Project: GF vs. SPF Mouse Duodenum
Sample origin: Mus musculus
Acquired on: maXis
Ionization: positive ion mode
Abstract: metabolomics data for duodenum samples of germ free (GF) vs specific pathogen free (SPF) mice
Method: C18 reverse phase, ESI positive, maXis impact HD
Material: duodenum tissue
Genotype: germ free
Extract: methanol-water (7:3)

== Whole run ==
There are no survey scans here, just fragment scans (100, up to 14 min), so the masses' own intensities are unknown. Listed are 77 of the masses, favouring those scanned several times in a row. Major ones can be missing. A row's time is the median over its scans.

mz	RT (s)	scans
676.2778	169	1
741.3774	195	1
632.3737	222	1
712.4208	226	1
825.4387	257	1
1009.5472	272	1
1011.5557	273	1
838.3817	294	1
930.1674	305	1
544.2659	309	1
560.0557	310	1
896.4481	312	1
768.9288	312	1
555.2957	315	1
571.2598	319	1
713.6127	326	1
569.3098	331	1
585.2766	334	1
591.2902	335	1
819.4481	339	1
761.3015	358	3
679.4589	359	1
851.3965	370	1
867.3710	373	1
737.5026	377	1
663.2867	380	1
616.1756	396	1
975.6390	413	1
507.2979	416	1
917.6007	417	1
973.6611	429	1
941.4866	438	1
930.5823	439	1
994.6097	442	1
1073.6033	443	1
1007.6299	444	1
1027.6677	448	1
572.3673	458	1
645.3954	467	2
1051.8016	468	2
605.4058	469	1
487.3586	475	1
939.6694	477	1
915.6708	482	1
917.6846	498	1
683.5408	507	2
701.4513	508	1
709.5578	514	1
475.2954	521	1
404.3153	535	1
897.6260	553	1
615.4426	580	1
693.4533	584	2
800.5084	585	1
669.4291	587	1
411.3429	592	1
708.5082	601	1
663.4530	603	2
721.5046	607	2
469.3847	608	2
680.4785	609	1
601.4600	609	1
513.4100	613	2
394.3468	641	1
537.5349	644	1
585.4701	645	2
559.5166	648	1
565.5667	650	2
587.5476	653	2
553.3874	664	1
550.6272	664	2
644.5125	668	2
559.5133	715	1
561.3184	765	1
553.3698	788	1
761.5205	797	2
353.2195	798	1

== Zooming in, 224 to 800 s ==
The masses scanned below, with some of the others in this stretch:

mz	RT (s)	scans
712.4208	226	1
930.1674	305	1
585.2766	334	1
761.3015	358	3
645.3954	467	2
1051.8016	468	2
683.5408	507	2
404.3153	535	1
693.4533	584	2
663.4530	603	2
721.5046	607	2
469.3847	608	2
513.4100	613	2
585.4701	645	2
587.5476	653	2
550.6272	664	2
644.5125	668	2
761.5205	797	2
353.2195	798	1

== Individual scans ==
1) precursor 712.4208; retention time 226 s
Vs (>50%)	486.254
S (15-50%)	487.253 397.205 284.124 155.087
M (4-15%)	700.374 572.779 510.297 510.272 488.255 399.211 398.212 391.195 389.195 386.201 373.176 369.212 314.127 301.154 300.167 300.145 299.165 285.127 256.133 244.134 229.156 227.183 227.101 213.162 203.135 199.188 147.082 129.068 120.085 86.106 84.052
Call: Likely formula C33H57N7O10 ([M+H]+, ion C33H58N7O10+). This scan alone may not settle the call.
Assigned peaks:
244.134 = C15H18NO2+
256.133 = C16H18NO2+
284.124 = C12H18N3O5+
299.165 = C19H23O3+
301.154 = C17H21N2O3+
389.195 = C22H29O6+
398.212 = C15H32N3O9+

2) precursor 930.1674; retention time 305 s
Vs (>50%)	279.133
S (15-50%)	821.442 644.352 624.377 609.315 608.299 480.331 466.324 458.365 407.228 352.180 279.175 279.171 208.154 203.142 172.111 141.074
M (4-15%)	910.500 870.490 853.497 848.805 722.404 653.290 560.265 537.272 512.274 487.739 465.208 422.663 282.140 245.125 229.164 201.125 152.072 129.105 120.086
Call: Ion formula probably C29H48KN7O17P3S+.
Assigned peaks:
141.074 = C8H13S+
208.154 = C9H22NO4+
609.315 = C28H46N6O7P+
653.290 = C25H46N6O12P+

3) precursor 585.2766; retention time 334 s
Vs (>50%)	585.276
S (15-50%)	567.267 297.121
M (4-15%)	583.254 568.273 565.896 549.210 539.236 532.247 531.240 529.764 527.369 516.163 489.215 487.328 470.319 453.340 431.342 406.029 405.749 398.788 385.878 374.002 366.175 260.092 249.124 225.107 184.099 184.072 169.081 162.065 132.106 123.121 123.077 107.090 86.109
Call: Mass differences fit H2O to 567.267, C2H6O to 539.236.

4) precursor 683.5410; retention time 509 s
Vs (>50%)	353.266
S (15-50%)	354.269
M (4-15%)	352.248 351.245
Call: Composition C38H76NaO8+; not identified further.
Assigned peaks:
353.266 = C19H38NaO4+

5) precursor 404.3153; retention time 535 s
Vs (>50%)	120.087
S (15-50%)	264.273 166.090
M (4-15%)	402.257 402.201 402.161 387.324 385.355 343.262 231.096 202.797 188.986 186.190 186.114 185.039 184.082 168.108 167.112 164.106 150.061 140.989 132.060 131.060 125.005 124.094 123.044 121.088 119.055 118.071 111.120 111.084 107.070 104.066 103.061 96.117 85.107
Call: Ion formula probably C25H42NO3+. Some main peaks are unassigned, so the spectrum may be mixed.

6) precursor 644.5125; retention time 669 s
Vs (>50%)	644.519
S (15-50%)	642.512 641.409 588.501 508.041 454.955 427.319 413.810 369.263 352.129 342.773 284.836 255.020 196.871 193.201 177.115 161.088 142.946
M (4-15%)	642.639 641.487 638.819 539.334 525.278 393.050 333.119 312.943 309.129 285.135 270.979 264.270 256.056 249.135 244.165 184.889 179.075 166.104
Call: Lipid: HexCer 18:1;O2/12:0 (C36H69NO8, [M+H]+).
Assigned peaks:
285.135 = C14H21O6+
369.263 = C21H37O5+

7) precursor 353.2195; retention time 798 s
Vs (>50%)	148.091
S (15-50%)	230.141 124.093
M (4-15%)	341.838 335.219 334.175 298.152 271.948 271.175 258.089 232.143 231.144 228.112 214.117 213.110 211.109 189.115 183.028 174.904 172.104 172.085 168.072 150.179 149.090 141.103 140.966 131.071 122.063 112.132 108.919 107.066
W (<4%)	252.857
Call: Fragments with one fitting formula: 141.103 C7H13N2O+, 131.071 C6H11O3+.

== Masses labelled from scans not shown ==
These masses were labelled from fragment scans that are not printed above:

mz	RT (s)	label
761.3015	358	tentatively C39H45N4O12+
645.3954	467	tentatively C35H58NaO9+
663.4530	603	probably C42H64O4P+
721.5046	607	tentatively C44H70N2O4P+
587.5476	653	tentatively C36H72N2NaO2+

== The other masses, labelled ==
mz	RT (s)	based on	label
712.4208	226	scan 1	probably C33H57N7O10 [M+H]+
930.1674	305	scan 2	tentatively C29H48KN7O17P3S+
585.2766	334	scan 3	unlabelled
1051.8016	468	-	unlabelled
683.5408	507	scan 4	C38H76NaO8+
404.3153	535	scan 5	tentatively C25H42NO3+ (the spectrum may be mixed)
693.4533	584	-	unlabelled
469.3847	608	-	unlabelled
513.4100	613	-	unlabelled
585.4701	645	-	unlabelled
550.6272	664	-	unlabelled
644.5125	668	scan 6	HexCer 18:1;O2/12:0, C36H69NO8 [M+H]+
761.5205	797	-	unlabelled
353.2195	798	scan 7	unlabelled